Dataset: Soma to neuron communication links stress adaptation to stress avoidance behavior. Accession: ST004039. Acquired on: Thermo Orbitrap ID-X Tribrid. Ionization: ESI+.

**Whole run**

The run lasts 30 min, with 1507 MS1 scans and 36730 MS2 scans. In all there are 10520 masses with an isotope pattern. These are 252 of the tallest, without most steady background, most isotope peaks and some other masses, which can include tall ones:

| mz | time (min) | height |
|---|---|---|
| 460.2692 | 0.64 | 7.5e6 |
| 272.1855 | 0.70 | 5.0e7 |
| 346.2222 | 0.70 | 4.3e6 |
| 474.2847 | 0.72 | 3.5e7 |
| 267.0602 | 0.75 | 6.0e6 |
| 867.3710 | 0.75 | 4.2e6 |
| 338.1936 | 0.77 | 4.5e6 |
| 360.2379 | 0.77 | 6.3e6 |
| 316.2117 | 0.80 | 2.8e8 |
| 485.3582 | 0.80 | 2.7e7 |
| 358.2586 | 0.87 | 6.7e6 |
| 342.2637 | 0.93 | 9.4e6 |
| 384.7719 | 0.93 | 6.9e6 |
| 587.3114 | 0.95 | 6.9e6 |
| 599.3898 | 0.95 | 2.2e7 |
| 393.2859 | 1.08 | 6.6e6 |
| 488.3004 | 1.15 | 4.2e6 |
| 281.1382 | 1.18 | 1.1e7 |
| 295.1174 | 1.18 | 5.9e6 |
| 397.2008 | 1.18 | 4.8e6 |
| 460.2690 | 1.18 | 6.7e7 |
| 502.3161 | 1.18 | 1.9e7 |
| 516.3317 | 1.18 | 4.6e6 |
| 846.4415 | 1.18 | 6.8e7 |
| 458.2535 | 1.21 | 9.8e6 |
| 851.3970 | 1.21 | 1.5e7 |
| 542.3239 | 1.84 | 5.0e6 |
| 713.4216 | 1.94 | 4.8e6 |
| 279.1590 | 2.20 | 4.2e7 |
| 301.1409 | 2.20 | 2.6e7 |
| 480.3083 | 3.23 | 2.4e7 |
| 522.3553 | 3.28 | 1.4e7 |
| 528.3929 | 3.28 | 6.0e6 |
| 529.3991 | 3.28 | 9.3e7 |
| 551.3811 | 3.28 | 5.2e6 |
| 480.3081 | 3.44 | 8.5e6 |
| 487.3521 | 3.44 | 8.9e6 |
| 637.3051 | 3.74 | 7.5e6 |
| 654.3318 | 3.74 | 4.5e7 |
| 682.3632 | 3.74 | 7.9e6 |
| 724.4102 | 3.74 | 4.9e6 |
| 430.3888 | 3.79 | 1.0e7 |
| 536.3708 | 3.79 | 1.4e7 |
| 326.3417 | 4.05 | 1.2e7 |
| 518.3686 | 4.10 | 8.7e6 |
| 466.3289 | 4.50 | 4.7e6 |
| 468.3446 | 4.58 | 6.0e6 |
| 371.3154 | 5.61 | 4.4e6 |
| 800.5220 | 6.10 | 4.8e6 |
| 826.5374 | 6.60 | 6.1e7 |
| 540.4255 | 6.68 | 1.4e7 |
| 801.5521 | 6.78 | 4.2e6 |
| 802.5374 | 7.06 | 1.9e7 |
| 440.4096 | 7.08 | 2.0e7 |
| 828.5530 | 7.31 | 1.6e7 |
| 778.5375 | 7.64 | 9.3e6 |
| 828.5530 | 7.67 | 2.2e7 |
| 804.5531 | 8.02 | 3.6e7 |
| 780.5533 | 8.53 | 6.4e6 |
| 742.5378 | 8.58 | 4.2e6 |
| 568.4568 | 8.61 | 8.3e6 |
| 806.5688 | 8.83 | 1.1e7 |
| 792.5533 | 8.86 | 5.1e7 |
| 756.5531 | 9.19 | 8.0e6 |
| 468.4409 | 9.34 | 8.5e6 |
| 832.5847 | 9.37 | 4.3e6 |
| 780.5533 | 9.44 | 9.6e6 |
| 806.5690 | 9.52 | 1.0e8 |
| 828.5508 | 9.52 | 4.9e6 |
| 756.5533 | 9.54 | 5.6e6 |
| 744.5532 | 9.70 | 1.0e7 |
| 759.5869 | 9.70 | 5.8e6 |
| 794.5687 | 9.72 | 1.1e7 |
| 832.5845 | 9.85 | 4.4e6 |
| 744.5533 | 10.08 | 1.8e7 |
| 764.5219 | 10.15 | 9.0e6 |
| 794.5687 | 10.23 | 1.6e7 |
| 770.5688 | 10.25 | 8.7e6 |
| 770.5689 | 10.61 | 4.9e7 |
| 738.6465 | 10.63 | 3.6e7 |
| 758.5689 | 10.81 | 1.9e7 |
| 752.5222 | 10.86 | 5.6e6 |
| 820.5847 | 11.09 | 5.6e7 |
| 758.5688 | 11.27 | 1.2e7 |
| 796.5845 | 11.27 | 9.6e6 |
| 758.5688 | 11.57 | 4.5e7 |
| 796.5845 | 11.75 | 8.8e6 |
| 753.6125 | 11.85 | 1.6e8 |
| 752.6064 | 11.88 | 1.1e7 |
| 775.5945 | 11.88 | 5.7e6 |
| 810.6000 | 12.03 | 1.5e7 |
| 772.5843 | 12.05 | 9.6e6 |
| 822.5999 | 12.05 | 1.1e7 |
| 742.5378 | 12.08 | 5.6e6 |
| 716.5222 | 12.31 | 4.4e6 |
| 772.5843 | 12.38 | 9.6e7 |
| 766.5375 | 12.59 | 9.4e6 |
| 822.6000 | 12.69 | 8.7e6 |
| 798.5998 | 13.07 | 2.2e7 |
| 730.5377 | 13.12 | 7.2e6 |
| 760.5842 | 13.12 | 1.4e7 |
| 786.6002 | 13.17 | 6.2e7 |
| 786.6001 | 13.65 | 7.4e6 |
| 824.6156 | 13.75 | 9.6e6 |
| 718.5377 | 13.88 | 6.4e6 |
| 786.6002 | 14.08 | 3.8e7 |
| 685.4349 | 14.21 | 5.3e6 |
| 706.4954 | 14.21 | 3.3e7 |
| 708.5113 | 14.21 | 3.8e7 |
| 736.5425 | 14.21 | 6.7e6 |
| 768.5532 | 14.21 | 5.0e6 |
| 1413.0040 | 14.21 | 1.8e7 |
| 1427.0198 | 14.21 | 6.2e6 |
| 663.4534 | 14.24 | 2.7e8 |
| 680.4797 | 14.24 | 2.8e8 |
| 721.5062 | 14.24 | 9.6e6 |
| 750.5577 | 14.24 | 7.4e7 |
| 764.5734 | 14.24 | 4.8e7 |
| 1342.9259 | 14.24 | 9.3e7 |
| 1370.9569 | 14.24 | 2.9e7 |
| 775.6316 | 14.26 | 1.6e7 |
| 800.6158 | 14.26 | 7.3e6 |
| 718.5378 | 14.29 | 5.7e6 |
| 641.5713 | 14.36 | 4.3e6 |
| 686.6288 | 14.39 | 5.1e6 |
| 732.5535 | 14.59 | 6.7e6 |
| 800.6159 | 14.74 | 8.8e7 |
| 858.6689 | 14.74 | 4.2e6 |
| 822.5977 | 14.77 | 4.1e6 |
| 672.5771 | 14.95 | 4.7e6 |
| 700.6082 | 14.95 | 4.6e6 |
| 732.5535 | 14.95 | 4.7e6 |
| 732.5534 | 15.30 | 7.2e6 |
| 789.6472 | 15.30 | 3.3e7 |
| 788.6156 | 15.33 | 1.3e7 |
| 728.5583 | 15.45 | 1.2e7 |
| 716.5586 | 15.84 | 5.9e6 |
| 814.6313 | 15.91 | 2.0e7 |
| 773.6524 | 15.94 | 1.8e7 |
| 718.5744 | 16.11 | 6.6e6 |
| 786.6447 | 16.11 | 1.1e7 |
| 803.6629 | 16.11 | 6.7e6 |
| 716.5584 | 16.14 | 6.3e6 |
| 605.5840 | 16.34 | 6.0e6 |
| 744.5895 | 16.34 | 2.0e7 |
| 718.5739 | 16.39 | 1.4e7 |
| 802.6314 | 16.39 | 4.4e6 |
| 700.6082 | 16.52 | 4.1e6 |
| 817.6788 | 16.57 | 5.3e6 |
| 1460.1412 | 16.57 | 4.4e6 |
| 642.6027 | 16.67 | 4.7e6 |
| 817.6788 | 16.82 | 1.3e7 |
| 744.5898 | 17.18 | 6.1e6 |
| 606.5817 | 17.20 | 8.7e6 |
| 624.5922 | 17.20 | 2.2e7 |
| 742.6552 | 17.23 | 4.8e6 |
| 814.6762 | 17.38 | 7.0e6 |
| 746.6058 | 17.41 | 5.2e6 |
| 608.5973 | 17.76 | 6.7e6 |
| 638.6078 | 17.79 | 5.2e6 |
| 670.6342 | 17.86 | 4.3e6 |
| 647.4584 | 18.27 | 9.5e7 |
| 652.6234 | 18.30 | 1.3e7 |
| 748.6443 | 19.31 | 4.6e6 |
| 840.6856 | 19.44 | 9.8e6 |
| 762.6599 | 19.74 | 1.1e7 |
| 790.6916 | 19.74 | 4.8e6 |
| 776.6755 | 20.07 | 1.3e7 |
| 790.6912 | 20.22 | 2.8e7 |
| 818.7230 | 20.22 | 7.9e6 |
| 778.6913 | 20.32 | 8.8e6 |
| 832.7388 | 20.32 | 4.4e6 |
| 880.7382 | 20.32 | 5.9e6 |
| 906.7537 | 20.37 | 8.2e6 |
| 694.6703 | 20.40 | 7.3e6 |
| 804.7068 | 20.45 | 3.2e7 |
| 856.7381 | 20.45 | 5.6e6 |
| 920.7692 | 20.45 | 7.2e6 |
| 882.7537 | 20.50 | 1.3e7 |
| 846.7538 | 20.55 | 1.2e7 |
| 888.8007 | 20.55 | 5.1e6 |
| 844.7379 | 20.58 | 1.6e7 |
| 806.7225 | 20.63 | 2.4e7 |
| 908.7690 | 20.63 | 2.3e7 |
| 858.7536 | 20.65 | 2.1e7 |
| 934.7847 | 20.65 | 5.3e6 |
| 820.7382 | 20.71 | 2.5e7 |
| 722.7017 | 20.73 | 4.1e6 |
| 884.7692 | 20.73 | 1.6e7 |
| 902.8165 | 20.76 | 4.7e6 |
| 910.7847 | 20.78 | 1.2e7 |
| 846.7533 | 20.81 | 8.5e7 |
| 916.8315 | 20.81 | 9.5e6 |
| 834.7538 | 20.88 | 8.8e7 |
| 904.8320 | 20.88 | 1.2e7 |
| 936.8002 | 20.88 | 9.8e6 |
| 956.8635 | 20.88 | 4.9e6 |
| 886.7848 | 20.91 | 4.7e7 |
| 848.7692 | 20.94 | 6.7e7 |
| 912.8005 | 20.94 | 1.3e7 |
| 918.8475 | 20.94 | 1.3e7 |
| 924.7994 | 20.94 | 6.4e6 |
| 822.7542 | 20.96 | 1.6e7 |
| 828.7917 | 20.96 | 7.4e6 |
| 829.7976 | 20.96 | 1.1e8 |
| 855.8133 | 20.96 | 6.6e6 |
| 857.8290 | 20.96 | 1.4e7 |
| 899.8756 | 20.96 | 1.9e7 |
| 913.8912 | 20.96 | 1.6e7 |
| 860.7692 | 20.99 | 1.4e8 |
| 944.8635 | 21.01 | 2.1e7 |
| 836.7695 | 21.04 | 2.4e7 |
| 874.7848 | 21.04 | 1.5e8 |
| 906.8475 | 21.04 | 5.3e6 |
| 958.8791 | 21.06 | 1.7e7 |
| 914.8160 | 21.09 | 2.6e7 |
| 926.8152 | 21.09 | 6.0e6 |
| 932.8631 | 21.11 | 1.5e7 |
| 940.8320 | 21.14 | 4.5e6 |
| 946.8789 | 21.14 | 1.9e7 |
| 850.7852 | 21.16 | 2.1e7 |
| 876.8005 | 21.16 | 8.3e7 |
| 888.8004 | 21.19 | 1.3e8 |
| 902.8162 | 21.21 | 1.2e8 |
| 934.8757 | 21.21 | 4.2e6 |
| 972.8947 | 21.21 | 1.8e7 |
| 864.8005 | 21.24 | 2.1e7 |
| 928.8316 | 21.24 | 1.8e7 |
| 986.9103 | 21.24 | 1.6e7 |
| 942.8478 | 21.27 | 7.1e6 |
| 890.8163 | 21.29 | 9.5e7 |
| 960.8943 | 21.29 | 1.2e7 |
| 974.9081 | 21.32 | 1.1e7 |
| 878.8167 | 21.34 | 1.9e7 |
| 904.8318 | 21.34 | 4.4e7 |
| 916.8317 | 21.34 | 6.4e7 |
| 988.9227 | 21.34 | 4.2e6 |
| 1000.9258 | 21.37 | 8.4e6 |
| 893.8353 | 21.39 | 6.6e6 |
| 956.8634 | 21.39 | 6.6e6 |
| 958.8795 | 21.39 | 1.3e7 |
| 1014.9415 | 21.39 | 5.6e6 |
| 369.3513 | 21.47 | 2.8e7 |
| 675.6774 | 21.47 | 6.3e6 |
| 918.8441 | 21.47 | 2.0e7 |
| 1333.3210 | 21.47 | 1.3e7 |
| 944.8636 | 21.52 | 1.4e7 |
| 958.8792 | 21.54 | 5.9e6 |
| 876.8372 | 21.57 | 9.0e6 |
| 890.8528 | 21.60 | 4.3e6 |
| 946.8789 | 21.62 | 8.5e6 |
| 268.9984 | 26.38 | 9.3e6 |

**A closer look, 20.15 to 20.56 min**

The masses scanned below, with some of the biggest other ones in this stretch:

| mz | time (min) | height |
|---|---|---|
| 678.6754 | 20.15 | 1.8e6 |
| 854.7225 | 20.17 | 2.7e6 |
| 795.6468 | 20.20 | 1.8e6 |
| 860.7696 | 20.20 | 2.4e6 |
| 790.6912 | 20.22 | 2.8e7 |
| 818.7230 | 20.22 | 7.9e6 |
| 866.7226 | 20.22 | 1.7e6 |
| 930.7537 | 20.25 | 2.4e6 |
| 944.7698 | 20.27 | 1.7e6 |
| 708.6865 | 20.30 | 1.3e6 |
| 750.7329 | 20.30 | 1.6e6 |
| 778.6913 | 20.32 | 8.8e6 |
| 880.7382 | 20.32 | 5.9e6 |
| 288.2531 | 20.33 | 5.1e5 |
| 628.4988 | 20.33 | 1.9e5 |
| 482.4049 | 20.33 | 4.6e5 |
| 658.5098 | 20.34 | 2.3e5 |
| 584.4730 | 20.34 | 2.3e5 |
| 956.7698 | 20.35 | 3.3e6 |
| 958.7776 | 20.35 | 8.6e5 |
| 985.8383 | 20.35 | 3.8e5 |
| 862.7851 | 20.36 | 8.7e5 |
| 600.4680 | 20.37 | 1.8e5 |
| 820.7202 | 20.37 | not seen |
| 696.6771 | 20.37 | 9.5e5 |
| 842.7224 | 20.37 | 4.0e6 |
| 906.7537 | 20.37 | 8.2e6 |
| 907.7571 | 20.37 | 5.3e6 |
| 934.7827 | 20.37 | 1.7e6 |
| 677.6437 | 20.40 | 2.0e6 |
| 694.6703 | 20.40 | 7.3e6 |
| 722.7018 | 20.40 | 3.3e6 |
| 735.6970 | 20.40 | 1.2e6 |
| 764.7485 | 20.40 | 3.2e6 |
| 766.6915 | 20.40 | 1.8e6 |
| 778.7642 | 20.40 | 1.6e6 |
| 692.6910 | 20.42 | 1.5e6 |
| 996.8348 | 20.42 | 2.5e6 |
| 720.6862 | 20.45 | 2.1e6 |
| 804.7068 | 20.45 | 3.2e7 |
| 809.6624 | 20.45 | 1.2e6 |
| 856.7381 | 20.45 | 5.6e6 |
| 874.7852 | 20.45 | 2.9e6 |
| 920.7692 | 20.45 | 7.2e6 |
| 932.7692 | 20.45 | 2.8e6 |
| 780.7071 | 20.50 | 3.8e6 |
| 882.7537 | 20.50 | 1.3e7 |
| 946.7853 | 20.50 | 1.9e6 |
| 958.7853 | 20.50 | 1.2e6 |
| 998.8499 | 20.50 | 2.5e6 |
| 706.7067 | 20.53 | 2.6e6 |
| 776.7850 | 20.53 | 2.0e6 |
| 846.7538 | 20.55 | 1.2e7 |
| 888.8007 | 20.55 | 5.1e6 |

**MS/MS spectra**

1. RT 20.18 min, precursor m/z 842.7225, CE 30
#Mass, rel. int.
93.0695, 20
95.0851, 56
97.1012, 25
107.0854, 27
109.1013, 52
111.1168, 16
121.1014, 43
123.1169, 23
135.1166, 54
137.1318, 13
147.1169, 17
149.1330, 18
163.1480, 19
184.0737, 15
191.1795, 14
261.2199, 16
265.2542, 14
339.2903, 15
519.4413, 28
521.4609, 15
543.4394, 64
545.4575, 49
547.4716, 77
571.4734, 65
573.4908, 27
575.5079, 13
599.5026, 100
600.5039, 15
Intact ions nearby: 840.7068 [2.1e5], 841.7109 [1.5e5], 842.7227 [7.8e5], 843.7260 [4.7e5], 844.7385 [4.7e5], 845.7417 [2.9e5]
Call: Lipid: TG 50:5 (C53H92O6, [M+NH4]+).
Assigned peaks: 93.0695: C7H9+; 95.0851: C7H11+; 97.1012: C7H13+; 107.0854: C8H11+; 109.1013: C8H13+; 111.1168: C8H15+; 121.1014: C9H13+; 123.1169: C9H15+; 135.1166: C10H15+; 137.1318: C10H17+; 147.1169: C11H15+; 149.1330: C11H17+; 163.1480: C12H19+; 191.1795: C14H23+; 261.2199: C18H29O+; 519.4413: C33H59O4+; 543.4394: C35H59O4+; 547.4716: C35H63O4+; 599.5026: C39H67O4+

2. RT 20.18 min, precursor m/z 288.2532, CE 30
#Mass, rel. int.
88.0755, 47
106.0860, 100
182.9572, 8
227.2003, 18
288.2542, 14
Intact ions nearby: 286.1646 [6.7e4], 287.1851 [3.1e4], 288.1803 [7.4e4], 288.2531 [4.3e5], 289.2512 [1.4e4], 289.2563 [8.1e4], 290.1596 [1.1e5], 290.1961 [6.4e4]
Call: [M+H]+ of C16H33NO3: Lauryl diethanolamide, CCCCCCCCCCCC(=O)N(CCO)CCO, or an isomer much like it. (p = 0.99).
Assigned peaks: 88.0755: C4H10NO+; 106.0860: C4H12NO2+ (loss of C12H22O); 227.2003: C14H27O2+ (loss of C2H7NO); 288.2542: C16H34NO3+ precursor
Candidates for C16H33NO3 [M+H]+, with the chance of each: 0.16 Lauryl diethanolamide, CCCCCCCCCCCC(=O)N(CCO)CCO; 0.84 something else

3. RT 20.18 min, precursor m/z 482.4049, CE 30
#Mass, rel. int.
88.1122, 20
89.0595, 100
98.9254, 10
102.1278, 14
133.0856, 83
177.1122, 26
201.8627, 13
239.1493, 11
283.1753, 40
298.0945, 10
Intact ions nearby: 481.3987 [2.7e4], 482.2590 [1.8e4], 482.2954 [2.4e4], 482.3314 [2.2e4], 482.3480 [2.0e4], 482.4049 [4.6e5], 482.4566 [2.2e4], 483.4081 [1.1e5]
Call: Ion formula C25H56NO7+; adduct and structure open. (p = 0.98). Likely class: Organooxygen compounds.
Assigned peaks: 239.1493: C10H23O6+; 283.1753: C12H27O7+ (loss of C13H29N)

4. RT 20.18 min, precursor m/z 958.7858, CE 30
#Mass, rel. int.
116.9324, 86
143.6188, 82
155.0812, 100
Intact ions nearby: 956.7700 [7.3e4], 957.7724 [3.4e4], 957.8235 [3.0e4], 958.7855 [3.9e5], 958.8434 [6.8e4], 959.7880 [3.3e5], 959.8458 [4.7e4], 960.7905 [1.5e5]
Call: Ion formula C62H104NO6+; adduct and structure open. A better scan would help confirm this. Much of the strong signal is not assigned to this ion.

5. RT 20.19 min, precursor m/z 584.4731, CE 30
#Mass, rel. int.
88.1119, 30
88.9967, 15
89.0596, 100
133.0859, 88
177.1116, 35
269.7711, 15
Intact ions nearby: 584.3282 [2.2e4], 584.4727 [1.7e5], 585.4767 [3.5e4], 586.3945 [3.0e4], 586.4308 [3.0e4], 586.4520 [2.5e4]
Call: Ion formula C30H66NO9+; adduct and structure open. (p = 0.97). Likely class: Organooxygen compounds.
Assigned peaks: 89.0596: C4H9O2+; 133.0859: C6H13O3+; 177.1116: C8H17O4+

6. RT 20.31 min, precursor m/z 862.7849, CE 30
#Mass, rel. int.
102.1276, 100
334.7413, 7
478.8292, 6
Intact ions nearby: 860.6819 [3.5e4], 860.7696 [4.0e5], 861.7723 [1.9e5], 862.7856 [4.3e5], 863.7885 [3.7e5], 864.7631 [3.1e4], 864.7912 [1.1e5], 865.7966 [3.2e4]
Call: Ion formula C54H104NO6+; adduct and structure open. (p = 0.90).
Assigned peaks: 102.1276: C6H16N+

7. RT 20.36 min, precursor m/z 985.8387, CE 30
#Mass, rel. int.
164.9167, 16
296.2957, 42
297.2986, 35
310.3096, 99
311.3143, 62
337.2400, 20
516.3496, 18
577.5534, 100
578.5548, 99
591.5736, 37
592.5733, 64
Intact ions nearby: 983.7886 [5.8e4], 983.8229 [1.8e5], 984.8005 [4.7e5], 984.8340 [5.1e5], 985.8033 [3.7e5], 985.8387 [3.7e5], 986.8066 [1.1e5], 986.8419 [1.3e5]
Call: Tentatively the lipid HexCer 51:2;O4 (C57H109NO10, [M+NH4]+).

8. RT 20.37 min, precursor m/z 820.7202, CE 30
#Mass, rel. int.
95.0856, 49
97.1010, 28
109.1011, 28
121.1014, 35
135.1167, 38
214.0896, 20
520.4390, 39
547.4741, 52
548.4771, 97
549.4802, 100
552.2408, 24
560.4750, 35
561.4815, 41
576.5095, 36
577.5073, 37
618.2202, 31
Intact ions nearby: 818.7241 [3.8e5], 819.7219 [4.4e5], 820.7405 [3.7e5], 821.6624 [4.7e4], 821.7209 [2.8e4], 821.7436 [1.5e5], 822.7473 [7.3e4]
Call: Low-mass fragments fit 135.1167 C10H15+, 121.1014 C9H13+, 109.1011 C8H13+, 97.1010 C7H13+, 95.0856 C7H11+. Formula: undetermined. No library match.

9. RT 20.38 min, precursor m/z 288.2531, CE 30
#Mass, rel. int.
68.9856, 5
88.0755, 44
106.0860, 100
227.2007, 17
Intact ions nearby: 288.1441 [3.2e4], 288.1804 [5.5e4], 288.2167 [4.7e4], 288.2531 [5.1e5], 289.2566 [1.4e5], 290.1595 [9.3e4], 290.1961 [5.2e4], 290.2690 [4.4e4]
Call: [M+H]+ of C16H33NO3: Lauryl diethanolamide, CCCCCCCCCCCC(=O)N(CCO)CCO, or an isomer much like it. (p = 0.99).
Assigned peaks: 88.0755: C4H10NO+; 106.0860: C4H12NO2+ (loss of C12H22O); 227.2007: C14H27O2+ (loss of C2H7NO)
Candidates for C16H33NO3 [M+H]+, with the chance of each: 0.16 Lauryl diethanolamide, CCCCCCCCCCCC(=O)N(CCO)CCO; 0.84 something else

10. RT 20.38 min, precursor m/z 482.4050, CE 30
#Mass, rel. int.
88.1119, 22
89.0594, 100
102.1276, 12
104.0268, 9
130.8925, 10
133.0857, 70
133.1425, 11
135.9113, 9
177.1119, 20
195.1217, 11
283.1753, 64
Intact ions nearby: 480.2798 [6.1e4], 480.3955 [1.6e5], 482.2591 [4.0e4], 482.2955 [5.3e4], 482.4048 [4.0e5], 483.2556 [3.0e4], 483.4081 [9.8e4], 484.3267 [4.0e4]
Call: Ion formula C25H56NO7+; adduct and structure open. (p = 0.98).
Assigned peaks: 195.1217: C8H19O5+; 283.1753: C12H27O7+ (loss of C13H29N)

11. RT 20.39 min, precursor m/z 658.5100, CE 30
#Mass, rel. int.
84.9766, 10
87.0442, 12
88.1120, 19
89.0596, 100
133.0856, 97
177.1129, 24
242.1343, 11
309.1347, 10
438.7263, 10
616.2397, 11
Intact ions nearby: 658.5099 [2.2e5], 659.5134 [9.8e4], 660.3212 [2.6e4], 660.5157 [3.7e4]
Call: C33H72NO11+; most likely C33H68O11 as [M+NH4]+. No structure assigned. (p = 0.76). Likely class: Organooxygen compounds.
Assigned peaks: 87.0442: C4H7O2+; 89.0596: C4H9O2+; 133.0856: C6H13O3+
Candidates for C33H68O11 [M+NH4]+, with the chance of each: 0.23 C13-Alcohol-10-ethoxylate, CCCCCCCCCCCCCOCCOCCOCCOCCOCCOCCOCCOCCOCCOCCO; 0.20 CCCCCCCCCCCC(C)OCCOCCOCCOCCOCCOCCOCCOCCOCCOCCO; 0.05 CC(C)CCCCCCCCCCOCCOCCOCCOCCOCCOCCOCCOCCOCCOCCO; 0.52 something else

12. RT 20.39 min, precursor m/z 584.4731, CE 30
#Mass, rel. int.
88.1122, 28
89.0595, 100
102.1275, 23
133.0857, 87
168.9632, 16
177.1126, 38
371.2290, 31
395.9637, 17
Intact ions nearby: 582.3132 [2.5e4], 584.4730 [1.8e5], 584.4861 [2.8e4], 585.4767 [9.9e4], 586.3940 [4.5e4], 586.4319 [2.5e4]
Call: Ion formula C30H66NO9+; adduct and structure open. (p = 0.97). Likely class: Organooxygen compounds.
Assigned peaks: 89.0595: C4H9O2+; 133.0857: C6H13O3+; 177.1126: C8H17O4+

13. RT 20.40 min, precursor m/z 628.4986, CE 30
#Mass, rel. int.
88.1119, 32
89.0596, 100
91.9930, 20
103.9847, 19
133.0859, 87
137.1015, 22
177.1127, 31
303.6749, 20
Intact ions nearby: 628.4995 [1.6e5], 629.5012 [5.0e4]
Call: Ion formula C32H70NO10+; adduct and structure open. (p = 0.96).
Assigned peaks: 89.0596: C4H9O2+; 133.0859: C6H13O3+; 177.1127: C8H17O4+

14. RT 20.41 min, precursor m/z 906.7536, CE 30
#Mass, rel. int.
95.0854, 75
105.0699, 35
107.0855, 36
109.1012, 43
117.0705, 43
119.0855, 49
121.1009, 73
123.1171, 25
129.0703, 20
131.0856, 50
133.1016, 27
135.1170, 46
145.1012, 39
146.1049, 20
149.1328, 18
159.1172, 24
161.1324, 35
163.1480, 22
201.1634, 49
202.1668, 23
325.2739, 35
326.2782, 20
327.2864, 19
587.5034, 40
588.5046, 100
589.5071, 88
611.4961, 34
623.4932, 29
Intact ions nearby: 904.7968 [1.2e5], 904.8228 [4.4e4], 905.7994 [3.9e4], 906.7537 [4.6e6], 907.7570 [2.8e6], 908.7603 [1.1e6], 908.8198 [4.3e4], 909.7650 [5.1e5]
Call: Ion formula C58H100NO6+; adduct and structure open. (p = 0.97). Likely class: Glycerolipids.
Assigned peaks: 95.0854: C7H11+; 105.0699: C8H9+; 107.0855: C8H11+; 109.1012: C8H13+; 117.0705: C9H9+; 119.0855: C9H11+; 121.1009: C9H13+; 123.1171: C9H15+; 129.0703: C10H9+; 131.0856: C10H11+; 133.1016: C10H13+; 135.1170: C10H15+; 145.1012: C11H13+; 149.1328: C11H17+; 159.1172: C12H15+; 161.1324: C12H17+; 163.1480: C12H19+; 201.1634: C15H21+; 325.2739: C20H37O3+; 587.5034: C38H67O4+; 589.5071: C37H67NO4+•

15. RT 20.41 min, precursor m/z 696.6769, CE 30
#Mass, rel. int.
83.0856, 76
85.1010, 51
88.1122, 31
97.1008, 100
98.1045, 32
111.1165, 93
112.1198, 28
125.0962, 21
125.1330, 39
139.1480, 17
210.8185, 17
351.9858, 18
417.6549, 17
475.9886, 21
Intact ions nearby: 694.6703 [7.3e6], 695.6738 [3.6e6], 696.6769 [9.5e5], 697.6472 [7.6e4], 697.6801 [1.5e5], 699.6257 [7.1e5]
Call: Tentative composition C44H88NO4+. The selected precursor is its M+2 isotope peak. (p = 0.73)

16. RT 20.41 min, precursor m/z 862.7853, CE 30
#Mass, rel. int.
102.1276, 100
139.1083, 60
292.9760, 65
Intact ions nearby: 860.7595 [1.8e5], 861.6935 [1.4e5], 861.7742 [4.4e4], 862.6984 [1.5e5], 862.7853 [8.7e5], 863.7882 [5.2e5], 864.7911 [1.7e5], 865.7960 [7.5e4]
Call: Ion formula C54H104NO6+; adduct and structure open.

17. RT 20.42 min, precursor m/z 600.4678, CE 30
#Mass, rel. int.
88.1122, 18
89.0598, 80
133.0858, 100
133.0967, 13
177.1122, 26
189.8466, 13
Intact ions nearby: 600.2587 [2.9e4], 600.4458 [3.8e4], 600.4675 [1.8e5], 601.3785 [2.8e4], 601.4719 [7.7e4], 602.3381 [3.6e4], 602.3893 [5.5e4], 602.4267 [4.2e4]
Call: Likely Polidocanol, CCCCCCCCCCCCOCCOCCOCCOCCOCCOCCOCCOCCOCCO or a close isomer (C30H62O10, [M+NH4]+). (p = 0.85). Likely class: Organooxygen compounds.
Assigned peaks: 89.0598: C4H9O2+; 133.0858: C6H13O3+; 177.1122: C8H17O4+

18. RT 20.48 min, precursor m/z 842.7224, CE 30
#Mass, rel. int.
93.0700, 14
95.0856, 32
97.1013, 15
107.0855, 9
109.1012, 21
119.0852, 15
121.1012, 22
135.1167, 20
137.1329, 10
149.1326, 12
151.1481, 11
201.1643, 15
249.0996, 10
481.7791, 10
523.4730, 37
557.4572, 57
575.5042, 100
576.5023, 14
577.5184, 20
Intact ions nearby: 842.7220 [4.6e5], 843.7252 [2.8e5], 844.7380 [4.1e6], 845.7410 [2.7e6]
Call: Ion formula C53H96NO6+; adduct and structure open. (p = 0.98). Likely class: Glycerolipids.
Assigned peaks: 93.0700: C7H9+; 95.0856: C7H11+; 97.1013: C7H13+; 107.0855: C8H11+; 109.1012: C8H13+; 119.0852: C9H11+; 121.1012: C9H13+; 135.1167: C10H15+; 137.1329: C10H17+; 149.1326: C11H17+; 151.1481: C11H19+; 201.1643: C15H21+; 523.4730: C36H61NO+•; 577.5184: C37H69O4+

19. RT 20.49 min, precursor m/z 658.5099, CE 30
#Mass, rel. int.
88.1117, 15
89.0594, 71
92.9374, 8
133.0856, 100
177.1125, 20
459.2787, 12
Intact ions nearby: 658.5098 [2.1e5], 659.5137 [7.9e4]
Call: C33H72NO11+; most likely C33H68O11 as [M+NH4]+. No structure assigned. (p = 0.77). Likely class: Organooxygen compounds.
Assigned peaks: 89.0594: C4H9O2+; 133.0856: C6H13O3+; 177.1125: C8H17O4+; 459.2787: C20H43O11+ (loss of C13H29N)
Candidates for C33H68O11 [M+NH4]+, with the chance of each: 0.23 C13-Alcohol-10-ethoxylate, CCCCCCCCCCCCCOCCOCCOCCOCCOCCOCCOCCOCCOCCOCCO; 0.20 CCCCCCCCCCCC(C)OCCOCCOCCOCCOCCOCCOCCOCCOCCOCCO; 0.05 CC(C)CCCCCCCCCCOCCOCCOCCOCCOCCOCCOCCOCCOCCOCCO; 0.52 something else

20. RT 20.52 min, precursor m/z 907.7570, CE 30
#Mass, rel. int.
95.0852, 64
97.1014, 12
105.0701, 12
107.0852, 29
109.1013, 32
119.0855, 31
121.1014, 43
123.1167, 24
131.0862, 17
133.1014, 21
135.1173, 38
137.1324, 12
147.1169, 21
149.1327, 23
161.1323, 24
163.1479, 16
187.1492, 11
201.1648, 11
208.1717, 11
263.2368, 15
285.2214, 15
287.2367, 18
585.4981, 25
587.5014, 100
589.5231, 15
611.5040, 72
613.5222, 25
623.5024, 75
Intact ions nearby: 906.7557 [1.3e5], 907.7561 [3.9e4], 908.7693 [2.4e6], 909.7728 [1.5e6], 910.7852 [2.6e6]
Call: Ion formula C58H100NO6+; adduct and structure open. (p = 0.93) Likely class: Glycerolipids. The selected precursor is its M+1 isotope peak.

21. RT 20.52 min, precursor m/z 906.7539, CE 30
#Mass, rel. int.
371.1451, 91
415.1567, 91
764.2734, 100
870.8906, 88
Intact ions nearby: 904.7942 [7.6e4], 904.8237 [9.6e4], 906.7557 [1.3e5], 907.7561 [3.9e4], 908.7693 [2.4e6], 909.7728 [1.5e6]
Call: Ion formula C58H100NO6+; adduct and structure open. A better scan would help confirm this. Much of the strong signal is not assigned to this ion.

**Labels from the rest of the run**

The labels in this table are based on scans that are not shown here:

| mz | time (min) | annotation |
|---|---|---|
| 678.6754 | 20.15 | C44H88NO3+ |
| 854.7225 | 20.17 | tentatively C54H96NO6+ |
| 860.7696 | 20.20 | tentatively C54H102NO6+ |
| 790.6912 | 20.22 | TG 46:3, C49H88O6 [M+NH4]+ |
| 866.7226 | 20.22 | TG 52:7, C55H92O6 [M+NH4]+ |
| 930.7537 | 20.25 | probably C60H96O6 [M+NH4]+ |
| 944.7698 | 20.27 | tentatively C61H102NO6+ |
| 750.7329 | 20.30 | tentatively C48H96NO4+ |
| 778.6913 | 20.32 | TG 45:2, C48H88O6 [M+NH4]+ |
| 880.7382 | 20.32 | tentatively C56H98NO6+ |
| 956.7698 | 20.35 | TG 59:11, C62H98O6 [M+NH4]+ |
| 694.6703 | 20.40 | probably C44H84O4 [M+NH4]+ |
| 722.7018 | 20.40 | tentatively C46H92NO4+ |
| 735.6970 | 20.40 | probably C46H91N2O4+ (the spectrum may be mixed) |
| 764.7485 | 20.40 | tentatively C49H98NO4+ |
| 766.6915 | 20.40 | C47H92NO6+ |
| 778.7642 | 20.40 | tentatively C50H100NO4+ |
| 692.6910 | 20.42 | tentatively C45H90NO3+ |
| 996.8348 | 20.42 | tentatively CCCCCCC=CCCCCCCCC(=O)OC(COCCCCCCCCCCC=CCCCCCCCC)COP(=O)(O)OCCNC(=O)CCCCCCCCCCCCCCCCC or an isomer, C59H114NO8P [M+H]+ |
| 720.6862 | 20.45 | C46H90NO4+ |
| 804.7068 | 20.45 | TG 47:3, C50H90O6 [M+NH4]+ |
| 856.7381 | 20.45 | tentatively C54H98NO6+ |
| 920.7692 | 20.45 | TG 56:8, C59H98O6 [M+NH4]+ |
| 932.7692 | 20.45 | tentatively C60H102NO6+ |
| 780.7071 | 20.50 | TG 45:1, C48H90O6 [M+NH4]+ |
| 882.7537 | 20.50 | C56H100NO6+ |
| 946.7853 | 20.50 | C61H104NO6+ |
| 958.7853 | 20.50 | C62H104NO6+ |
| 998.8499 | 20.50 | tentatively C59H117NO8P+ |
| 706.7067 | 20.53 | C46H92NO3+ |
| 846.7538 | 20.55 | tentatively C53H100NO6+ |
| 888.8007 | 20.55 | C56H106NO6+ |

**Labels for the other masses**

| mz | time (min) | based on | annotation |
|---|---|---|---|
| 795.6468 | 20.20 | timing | probably [M+Na]+ of the molecule that gives 790.6912 (TG 46:3) |
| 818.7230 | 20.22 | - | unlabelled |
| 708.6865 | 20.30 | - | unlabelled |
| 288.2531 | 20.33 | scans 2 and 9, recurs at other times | Lauryl diethanolamide or an isomer, C16H33NO3 [M+H]+, usually a lab contaminant (perhaps background, or a peak's tail) |
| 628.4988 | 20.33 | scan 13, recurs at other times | C32H70NO10+ (perhaps background, or a peak's tail) |
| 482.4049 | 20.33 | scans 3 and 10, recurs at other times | C25H56NO7+ (perhaps background, or a peak's tail) |
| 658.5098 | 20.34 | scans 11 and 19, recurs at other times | probably C33H68O11 [M+NH4]+ (perhaps background, or a peak's tail) |
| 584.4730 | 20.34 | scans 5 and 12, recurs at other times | C30H66NO9+ (perhaps background, or a peak's tail) |
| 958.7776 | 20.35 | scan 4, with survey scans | probably an isotope peak of 956.7698, and not the ion that its scan alone suggests |
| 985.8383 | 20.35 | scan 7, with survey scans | probably an isotope peak of 984.8343, and not the ion that its scan alone suggests |
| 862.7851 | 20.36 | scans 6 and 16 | C54H104NO6+ |
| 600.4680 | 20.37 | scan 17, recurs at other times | likely Polidocanol or an isomer, C30H62O10 [M+NH4]+, usually a lab contaminant (perhaps background, or a peak's tail) |
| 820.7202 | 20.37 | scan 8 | unlabelled |
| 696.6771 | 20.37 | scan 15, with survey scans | probably an isotope peak of 694.6703 |
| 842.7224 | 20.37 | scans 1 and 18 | TG 50:5, C53H92O6 [M+NH4]+ |
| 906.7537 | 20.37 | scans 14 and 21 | C58H100NO6+ |
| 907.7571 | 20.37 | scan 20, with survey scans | probably an isotope peak of 906.7537 |
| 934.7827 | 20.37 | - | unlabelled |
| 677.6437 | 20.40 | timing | probably [M+H]+ of the molecule that gives 694.6703 (C44H84O4) |
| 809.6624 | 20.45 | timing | probably [M+Na]+ of the molecule that gives 804.7068 (TG 47:3) |
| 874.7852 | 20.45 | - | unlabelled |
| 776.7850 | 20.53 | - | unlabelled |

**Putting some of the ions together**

- At 20.22 min, 2 masses probably come from one molecule, TG 46:3 (C49H88O6): 790.6912 [M+NH4]+ and 795.6468 [M+Na]+.
- At 20.40 min, 2 masses probably come from one molecule, C44H84O4: 694.6703 [M+NH4]+ and 677.6437 [M+H]+.
- At 20.45 min, 2 masses probably come from one molecule, TG 47:3 (C50H90O6): 804.7068 [M+NH4]+ and 809.6624 [M+Na]+.